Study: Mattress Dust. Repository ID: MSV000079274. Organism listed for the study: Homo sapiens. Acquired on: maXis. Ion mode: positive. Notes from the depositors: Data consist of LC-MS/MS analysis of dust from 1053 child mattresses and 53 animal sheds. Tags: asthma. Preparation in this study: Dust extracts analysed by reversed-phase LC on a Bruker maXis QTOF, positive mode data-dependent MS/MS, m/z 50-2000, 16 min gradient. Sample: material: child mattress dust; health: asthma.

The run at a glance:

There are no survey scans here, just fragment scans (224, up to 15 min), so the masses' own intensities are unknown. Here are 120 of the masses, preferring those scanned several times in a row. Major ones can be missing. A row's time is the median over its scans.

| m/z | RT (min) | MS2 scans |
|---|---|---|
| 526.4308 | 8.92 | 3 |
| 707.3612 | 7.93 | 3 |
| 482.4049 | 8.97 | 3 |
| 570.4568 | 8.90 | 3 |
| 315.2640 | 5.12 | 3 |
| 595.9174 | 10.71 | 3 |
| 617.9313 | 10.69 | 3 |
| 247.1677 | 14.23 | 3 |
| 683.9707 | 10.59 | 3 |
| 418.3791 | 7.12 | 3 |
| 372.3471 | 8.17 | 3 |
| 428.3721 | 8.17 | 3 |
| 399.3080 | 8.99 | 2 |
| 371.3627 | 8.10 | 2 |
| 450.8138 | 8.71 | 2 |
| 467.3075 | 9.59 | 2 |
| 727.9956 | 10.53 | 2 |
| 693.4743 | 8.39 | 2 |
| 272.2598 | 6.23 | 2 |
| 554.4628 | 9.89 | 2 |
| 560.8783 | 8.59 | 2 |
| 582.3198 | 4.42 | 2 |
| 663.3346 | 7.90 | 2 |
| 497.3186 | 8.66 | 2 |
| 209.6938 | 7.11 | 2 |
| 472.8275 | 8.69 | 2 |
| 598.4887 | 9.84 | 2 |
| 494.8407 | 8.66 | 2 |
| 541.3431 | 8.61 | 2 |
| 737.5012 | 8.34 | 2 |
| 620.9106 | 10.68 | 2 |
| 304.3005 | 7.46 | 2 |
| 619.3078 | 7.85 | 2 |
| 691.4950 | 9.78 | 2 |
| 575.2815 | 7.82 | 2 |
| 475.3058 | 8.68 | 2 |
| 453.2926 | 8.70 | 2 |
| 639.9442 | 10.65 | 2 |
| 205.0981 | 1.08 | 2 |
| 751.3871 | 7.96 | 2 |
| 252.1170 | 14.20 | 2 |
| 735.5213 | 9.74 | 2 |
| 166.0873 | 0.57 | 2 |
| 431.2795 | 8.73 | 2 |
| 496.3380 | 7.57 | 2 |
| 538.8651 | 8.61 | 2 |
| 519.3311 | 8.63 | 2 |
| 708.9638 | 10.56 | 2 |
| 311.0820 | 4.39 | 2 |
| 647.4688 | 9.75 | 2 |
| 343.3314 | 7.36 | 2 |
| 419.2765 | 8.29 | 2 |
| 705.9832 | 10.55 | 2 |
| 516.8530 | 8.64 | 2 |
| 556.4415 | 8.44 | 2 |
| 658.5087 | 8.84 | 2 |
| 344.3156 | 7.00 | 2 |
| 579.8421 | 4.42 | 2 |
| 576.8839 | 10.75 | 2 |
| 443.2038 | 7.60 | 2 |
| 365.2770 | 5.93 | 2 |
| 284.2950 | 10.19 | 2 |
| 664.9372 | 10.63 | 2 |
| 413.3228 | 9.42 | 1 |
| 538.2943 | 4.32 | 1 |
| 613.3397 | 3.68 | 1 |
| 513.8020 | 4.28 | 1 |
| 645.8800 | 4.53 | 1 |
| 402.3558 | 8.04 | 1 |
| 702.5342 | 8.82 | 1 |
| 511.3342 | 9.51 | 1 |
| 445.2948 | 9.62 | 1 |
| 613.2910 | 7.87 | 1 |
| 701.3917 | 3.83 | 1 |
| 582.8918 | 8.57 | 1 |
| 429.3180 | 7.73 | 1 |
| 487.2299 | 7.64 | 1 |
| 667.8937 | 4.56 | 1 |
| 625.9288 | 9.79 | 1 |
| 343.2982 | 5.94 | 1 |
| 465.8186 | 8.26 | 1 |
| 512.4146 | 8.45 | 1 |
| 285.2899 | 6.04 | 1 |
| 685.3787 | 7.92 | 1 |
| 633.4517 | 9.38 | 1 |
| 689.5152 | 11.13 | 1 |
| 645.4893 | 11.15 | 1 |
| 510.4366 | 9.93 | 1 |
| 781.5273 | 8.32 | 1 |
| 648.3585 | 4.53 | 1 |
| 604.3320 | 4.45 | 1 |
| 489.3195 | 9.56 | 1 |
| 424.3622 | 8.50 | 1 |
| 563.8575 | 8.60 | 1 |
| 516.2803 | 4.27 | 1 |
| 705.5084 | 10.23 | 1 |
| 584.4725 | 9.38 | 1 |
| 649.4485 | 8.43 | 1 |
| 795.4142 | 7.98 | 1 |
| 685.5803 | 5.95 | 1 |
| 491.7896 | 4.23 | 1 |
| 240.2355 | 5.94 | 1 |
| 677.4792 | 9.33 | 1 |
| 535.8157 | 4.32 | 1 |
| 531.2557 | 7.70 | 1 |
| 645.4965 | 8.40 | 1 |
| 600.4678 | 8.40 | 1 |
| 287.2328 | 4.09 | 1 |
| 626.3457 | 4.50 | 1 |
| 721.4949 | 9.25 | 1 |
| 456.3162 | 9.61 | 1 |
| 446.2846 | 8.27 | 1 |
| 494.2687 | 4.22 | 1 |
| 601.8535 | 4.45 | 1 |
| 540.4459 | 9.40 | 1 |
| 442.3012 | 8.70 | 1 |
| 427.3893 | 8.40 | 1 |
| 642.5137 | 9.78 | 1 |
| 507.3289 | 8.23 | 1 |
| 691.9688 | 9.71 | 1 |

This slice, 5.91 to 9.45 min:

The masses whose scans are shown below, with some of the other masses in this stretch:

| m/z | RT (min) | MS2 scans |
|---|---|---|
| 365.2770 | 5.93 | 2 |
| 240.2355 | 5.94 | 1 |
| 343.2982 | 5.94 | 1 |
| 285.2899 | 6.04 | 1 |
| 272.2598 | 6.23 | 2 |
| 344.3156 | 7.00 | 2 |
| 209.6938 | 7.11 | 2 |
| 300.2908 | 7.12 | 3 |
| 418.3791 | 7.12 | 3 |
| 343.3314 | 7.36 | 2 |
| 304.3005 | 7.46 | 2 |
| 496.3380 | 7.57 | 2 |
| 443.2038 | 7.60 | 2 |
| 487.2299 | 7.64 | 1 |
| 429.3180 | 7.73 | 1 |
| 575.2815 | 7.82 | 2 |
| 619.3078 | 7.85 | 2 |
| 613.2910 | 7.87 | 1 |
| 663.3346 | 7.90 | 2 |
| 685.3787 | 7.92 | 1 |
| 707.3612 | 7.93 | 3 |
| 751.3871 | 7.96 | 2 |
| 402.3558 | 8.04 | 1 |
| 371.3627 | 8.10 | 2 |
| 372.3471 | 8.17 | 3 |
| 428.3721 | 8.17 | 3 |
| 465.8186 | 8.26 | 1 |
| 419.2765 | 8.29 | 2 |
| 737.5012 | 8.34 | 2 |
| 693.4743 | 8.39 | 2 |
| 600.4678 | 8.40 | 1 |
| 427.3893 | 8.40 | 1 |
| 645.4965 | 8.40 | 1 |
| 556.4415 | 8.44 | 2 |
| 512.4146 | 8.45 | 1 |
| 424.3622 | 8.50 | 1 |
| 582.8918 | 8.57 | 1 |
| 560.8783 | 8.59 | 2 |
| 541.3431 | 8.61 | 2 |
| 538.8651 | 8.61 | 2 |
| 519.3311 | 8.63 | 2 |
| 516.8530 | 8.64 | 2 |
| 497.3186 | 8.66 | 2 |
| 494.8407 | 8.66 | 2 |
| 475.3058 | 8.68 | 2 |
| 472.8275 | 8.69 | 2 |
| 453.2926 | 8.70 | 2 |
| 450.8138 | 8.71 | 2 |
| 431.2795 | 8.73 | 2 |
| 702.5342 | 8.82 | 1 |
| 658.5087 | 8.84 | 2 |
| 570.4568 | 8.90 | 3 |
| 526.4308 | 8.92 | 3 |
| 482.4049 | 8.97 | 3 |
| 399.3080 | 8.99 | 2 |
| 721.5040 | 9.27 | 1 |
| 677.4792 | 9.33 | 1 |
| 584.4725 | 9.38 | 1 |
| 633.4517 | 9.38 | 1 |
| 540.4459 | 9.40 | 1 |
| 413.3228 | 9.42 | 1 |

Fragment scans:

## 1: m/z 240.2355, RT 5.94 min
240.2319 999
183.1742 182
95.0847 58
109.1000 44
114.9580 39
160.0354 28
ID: The ion is C15H30NO+.
Peak formulas, by exact mass: 240.2319 = C15H30NO+ (precursor); 183.1742 = C12H23O+ (C3H7N lost); 109.1000 = C8H13+; 95.0847 = C7H11+

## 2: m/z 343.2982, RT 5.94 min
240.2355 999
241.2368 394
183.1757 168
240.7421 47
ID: The ion is C19H39N2O3+. This ion alone may not settle the call. Some main peaks are unassigned, so the spectrum may be mixed.

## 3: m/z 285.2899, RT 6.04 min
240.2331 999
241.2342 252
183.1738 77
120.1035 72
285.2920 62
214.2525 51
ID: Likely N-[3-(Dimethylamino)propyl]dodecanamide, CCCCCCCCCCCC(=O)NCCCN(C)C or a close isomer (C17H36N2O, [M+H]+). Class: Fatty Acyls.
Peak formulas, by exact mass: 285.2920 = C17H37N2O+ (precursor); 240.2331 = C15H30NO+ (C2H7N lost); 214.2525 = C14H32N+ (C3H5NO lost); 183.1738 = C12H23O+

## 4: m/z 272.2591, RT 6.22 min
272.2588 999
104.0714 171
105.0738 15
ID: The ion is C16H34NO2+.
Peak formulas, by exact mass: 272.2588 = C16H34NO2+ (precursor); 104.0714 = C4H10NO2+

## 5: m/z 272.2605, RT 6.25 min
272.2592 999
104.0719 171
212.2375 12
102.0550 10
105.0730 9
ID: Tentative composition C16H34NO2+. Class: Carboxylic acids and derivatives.
Structure candidates for C16H33NO2 [M+H]+, most likely first: 2-(Dodecyldimethylammonio)acetate, CCCCCCCCCCCC[N+](C)(C)CC(=O)[O-]: 14%; not listed: 86%
Peak formulas, by exact mass: 272.2592 = C16H34NO2+ (precursor); 212.2375 = C14H30N+ (C2H4O2 lost); 104.0719 = C4H10NO2+; 102.0550 = C4H8NO2+

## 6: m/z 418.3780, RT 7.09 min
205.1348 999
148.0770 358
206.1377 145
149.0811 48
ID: Likely CCCCCCCCCCCC[N+](C)(C)CCCNC(=O)c1ccc(N(C)C)cc1 or a close isomer (C26H48N3O, [M]+). Class: Benzene and substituted derivatives.
Peak formulas, by exact mass: 205.1348 = C12H17N2O+; 148.0770 = C9H10NO+

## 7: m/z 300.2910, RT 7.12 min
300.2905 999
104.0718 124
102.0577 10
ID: The ion is C18H38NO2+. Class: Carboxylic acids and derivatives.
Peak formulas, by exact mass: 300.2905 = C18H38NO2+ (precursor); 104.0718 = C4H10NO2+

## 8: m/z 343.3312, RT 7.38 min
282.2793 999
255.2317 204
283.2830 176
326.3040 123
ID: Likely formula C20H42N2O2 ([M+H]+, ion C20H43N2O2+).
Peak formulas, by exact mass: 326.3040 = C20H40NO2+ (NH3 lost); 282.2793 = C18H36NO+ (C2H7NO lost); 255.2317 = C16H31O2+ (C4H12N2 lost)

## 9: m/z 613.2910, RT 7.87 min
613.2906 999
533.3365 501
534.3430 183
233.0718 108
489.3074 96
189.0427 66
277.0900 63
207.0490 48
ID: Tentative composition C35H39N4O6+. The selected precursor is its M+2 isotope peak.

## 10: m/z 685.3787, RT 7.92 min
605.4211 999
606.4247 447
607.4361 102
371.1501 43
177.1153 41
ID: Likely formula C30H62O13S ([M+Na]+, ion C30H62NaO13S+).
Structure candidates for C30H62O13S [M+Na]+, most likely first: CCCCCCCCCCCCOCCOCCOCCOCCOCCOCCOCCOCCOCCOS(=O)(=O)O: 48%; not listed: 52%
Peak formulas, by exact mass: 605.4211 = C30H62NaO10+ (SO3 lost)

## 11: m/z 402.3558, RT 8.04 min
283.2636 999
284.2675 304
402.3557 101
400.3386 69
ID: Tentatively 2-hexadecanoyloxyethyl-bis(2-hydroxyethyl)-methylazanium, CCCCCCCCCCCCCCCC(=O)OCC[N+](C)(CCO)CCO or a related isomer (C23H48NO4, [M]+). This scan alone may not settle the call.
Peak formulas, by exact mass: 402.3557 = C23H48NO4+ (precursor); 283.2636 = C18H35O2+

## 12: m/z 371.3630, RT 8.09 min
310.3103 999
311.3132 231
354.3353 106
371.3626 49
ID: Likely formula C22H46N2O2 ([M+H]+, ion C22H47N2O2+).
Peak formulas, by exact mass: 371.3626 = C22H47N2O2+ (precursor); 354.3353 = C22H44NO2+ (NH3 lost); 310.3103 = C20H40NO+ (C2H7NO lost)

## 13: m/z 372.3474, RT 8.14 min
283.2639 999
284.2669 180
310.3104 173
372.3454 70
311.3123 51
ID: Likely formula C22H45NO3 ([M+H]+, ion C22H46NO3+).
Structure candidates for C22H46NO3 [M]+, most likely first: 2-hexadecanoyloxyethyl-(2-hydroxyethyl)-dimethylazanium, CCCCCCCCCCCCCCCC(=O)OCC[N+](C)(C)CCO: 11%; not listed: 89%
Peak formulas, by exact mass: 372.3454 = C22H46NO3+ (precursor); 310.3104 = C20H40NO+ (C2H6O2 lost); 283.2639 = C18H35O2+ (C4H11NO lost)

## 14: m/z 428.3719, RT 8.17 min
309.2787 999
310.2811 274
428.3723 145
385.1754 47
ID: The ion is C25H50NO4+.
Peak formulas, by exact mass: 428.3723 = C25H50NO4+ (precursor); 309.2787 = C20H37O2+

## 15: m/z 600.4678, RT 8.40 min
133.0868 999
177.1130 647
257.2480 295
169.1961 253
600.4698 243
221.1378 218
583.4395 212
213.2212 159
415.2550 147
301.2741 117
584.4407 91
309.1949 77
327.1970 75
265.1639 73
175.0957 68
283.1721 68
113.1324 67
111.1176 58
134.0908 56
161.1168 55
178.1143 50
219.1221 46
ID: Tentatively Polidocanol, CCCCCCCCCCCCOCCOCCOCCOCCOCCOCCOCCOCCOCCO or a related isomer (C30H62O10, [M+NH4]+). Class: Organooxygen compounds.
Peak formulas, by exact mass: 600.4698 = C30H66NO10+ (precursor); 583.4395 = C30H63O10+ (NH3 lost); 415.2550 = C18H39O10+; 301.2741 = C18H37O3+; 265.1639 = C12H25O6+; 257.2480 = C16H33O2+; 221.1378 = C10H21O5+; 219.1221 = C10H19O5+; 213.2212 = C14H29O+; 175.0957 = C8H15O4+; 169.1961 = C12H25+; 161.1168 = C8H17O3+; 113.1324 = C8H17+; 111.1176 = C8H15+

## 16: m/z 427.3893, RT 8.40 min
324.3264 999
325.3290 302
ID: Tentatively carboxymethyl-dimethyl-[3-(octadecanoylamino)propyl]azanium, CCCCCCCCCCCCCCCCCC(=O)NCCC[N+](C)(C)CC(=O)[O-] or a related isomer (C25H50N2O3, [M+H]+).
Peak formulas, by exact mass: 324.3264 = C21H42NO+

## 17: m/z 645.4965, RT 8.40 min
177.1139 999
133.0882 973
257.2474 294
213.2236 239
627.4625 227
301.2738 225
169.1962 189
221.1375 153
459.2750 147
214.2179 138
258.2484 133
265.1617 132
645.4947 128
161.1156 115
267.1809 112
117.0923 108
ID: Small ions: 169.1962 C12H25+. Tentative formulas, best first: C35H70N2O6P+ 0.11. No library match.

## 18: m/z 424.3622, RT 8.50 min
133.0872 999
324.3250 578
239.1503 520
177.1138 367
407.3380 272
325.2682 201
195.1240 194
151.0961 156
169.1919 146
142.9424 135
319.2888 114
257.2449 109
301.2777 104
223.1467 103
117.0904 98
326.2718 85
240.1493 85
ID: The ion is C22H50NO6+. Class: Organooxygen compounds.
Peak formulas, by exact mass: 407.3380 = C22H47O6+ (NH3 lost); 324.3250 = C21H42NO+; 239.1503 = C10H23O6+; 195.1240 = C8H19O5+; 151.0961 = C6H15O4+; 117.0904 = C6H13O2+

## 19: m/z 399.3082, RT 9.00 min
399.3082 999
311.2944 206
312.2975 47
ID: Tentatively 2-[2-[2-(2-tridecan-7-yloxyethoxy)ethoxy]ethoxy]ethanol, CCCCCCC(CCCCCC)OCCOCCOCCOCCO or a related isomer (C21H44O5, [M+Na]+). Class: Organooxygen compounds. This ion alone may not settle the call.
Peak formulas, by exact mass: 399.3082 = C21H44NaO5+ (precursor); 311.2944 = C20H39O2+

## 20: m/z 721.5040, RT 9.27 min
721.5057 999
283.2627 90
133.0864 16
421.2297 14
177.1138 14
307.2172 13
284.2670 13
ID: Likely formula C36H74O12 ([M+Na]+, ion C36H74NaO12+). This ion alone may not settle the call.
Peak formulas, by exact mass: 721.5057 = C36H74NaO12+ (precursor); 283.2627 = C18H35O2+

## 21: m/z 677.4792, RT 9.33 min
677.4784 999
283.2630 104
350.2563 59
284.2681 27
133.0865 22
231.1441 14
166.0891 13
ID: Likely formula C34H70O11 ([M+Na]+, ion C34H70NaO11+). This ion alone may not settle the call.
Peak formulas, by exact mass: 677.4784 = C34H70NaO11+ (precursor); 283.2630 = C18H35O2+

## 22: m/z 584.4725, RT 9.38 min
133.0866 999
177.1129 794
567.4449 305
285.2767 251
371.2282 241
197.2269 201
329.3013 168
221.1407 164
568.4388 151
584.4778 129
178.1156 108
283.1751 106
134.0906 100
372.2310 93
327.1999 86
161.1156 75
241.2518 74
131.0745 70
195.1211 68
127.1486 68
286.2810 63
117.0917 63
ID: Tentatively CCCCCCCCCCCCCCOCCOCCOCCOCCOCCOCCOCCOCCO or a related isomer (C30H62O9, [M+NH4]+). Class: Organooxygen compounds.
Peak formulas, by exact mass: 584.4778 = C30H66NO9+ (precursor); 568.4388 = C29H62NO9+ (CH4 lost); 567.4449 = C30H63O9+ (NH3 lost); 371.2282 = C16H35O9+; 327.1999 = C14H31O8+; 285.2767 = C18H37O2+; 283.1751 = C12H27O7+; 241.2518 = C16H33O+; 197.2269 = C14H29+; 195.1211 = C8H19O5+; 161.1156 = C8H17O3+; 127.1486 = C9H19+; 117.0917 = C6H13O2+

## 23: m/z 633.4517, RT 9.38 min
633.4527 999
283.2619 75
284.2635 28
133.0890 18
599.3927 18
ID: Likely formula C32H66O10 ([M+Na]+, ion C32H66NaO10+). Class: Organooxygen compounds. This ion alone may not settle the call.
Peak formulas, by exact mass: 633.4527 = C32H66NaO10+ (precursor); 283.2619 = C18H35O2+

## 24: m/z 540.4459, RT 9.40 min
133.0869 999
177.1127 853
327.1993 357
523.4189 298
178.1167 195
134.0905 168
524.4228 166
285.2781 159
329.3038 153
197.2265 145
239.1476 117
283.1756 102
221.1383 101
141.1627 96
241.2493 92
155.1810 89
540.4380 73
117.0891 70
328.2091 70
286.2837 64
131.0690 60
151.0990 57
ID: Likely formula C28H58O8 ([M+NH4]+, ion C28H62NO8+). Class: Organooxygen compounds. This scan alone may not settle the call.
Structure candidates for C28H58O8 [M+NH4]+, most likely first: CCCCCCCCCCCCCCOCCOCCOCCOCCOCCOCCOCCO: 36%; not listed: 64%
Peak formulas, by exact mass: 523.4189 = C28H59O8+ (NH3 lost); 327.1993 = C14H31O8+; 285.2781 = C18H37O2+; 283.1756 = C12H27O7+; 239.1476 = C10H23O6+; 197.2265 = C14H29+; 155.1810 = C11H23+; 141.1627 = C10H21+; 131.0690 = C6H11O3+; 117.0891 = C6H13O2+

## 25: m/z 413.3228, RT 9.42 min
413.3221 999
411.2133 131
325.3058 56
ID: The ion is C22H46NaO5+. This ion alone may not settle the call.

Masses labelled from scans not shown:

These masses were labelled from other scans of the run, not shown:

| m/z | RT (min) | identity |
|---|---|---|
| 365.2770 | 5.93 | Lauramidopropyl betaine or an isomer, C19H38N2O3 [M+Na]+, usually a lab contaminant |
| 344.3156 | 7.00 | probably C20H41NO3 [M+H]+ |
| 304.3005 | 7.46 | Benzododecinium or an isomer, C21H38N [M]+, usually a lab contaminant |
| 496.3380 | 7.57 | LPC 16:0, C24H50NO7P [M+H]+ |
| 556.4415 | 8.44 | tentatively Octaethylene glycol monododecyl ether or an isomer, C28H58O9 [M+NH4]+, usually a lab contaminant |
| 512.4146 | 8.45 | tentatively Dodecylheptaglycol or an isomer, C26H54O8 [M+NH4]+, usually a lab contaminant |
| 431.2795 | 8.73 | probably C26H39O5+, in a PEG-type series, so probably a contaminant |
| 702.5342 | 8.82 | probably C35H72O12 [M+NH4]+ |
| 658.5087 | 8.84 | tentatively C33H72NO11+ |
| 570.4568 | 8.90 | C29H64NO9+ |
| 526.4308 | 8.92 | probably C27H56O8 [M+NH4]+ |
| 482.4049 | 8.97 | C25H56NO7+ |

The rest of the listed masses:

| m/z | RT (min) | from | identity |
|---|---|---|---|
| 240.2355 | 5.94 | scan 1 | C15H30NO+ |
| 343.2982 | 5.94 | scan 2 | probably C19H39N2O3+ (the spectrum may be mixed) |
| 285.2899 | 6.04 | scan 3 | likely N-[3-(Dimethylamino)propyl]dodecanamide or an isomer, C17H36N2O [M+H]+, usually a lab contaminant |
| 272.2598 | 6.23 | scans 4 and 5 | C16H34NO2+ |
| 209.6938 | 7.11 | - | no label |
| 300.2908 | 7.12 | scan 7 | C18H38NO2+ |
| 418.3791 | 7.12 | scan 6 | likely CCCCCCCCCCCC[N+](C)(C)CCCNC(=O)c1ccc(N(C)C)cc1 or an isomer, C26H48N3O [M]+ |
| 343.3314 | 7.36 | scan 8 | probably C20H42N2O2 [M+H]+ |
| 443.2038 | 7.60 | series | probably an ethoxylated polymer, in a series with steps of C2H4O |
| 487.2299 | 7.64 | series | probably an ethoxylated polymer, in a series with steps of C2H4O |
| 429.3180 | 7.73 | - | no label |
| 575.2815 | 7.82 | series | probably an ethoxylated polymer, in a series with steps of C2H4O |
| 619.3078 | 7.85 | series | probably an ethoxylated polymer, in a series with steps of C2H4O |
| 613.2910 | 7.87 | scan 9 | perhaps an isotope peak of C35H39N4O6+ |
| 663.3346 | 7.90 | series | probably an ethoxylated polymer, in a series with steps of C2H4O |
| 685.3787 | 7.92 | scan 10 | probably C30H62O13S [M+Na]+ |
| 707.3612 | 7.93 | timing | probably [M+2Na-H]+ of the molecule that gives 685.3787 (C30H62O13S) |
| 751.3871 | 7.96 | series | probably an ethoxylated polymer, in a series with steps of C2H4O |
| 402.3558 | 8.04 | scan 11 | tentatively 2-hexadecanoyloxyethyl-bis(2-hydroxyethyl)-methylazanium or an isomer, C23H48NO4 [M]+, usually a lab contaminant |
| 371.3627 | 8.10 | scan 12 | probably C22H46N2O2 [M+H]+ |
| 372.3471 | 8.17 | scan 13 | probably C22H45NO3 [M+H]+ |
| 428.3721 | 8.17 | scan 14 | C25H50NO4+ |
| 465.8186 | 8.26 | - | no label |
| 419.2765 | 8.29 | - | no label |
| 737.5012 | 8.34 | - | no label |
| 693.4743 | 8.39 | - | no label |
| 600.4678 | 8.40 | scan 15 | tentatively Polidocanol or an isomer, C30H62O10 [M+NH4]+, usually a lab contaminant |
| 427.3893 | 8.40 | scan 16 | tentatively carboxymethyl-dimethyl-[3-(octadecanoylamino)propyl]azanium or an isomer, C25H50N2O3 [M+H]+, usually a lab contaminant |
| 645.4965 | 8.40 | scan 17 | no label |
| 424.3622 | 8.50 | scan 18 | C22H50NO6+ |
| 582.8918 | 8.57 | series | probably an ethoxylated polymer, in a series with steps of C2H4O |
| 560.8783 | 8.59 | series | probably an ethoxylated polymer, in a series with steps of C2H4O |
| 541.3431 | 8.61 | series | probably an ethoxylated polymer, in a series with steps of C2H4O |
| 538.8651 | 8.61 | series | probably an ethoxylated polymer, in a series with steps of C2H4O |
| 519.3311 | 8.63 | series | probably an ethoxylated polymer, in a series with steps of C2H4O |
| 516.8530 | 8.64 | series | probably an ethoxylated polymer, in a series with steps of C2H4O |
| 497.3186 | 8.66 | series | probably an ethoxylated polymer, in a series with steps of C2H4O |
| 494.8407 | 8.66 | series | probably an ethoxylated polymer, in a series with steps of C2H4O |
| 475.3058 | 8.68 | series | probably an ethoxylated polymer, in a series with steps of C2H4O |
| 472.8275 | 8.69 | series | probably an ethoxylated polymer, in a series with steps of C2H4O |
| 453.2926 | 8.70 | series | probably an ethoxylated polymer, in a series with steps of C2H4O |
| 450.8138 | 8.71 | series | probably an ethoxylated polymer, in a series with steps of C2H4O |
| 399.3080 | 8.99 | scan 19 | tentatively 2-[2-[2-(2-tridecan-7-yloxyethoxy)ethoxy]ethoxy]ethanol or an isomer, C21H44O5 [M+Na]+, usually a lab contaminant |
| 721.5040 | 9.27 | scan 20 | probably C36H74O12 [M+Na]+ |
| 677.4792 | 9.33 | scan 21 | probably C34H70O11 [M+Na]+ |
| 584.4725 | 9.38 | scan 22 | tentatively CCCCCCCCCCCCCCOCCOCCOCCOCCOCCOCCOCCOCCO or an isomer, C30H62O9 [M+NH4]+, usually a lab contaminant |
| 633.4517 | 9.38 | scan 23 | probably C32H66O10 [M+Na]+ |
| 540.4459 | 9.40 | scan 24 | probably C28H58O8 [M+NH4]+ |
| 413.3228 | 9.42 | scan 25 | probably C22H46NaO5+ |

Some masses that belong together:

- At 7.92 min, 2 masses probably come from one molecule, C30H62O13S: 685.3787 [M+Na]+ and 707.3612 [M+2Na-H]+.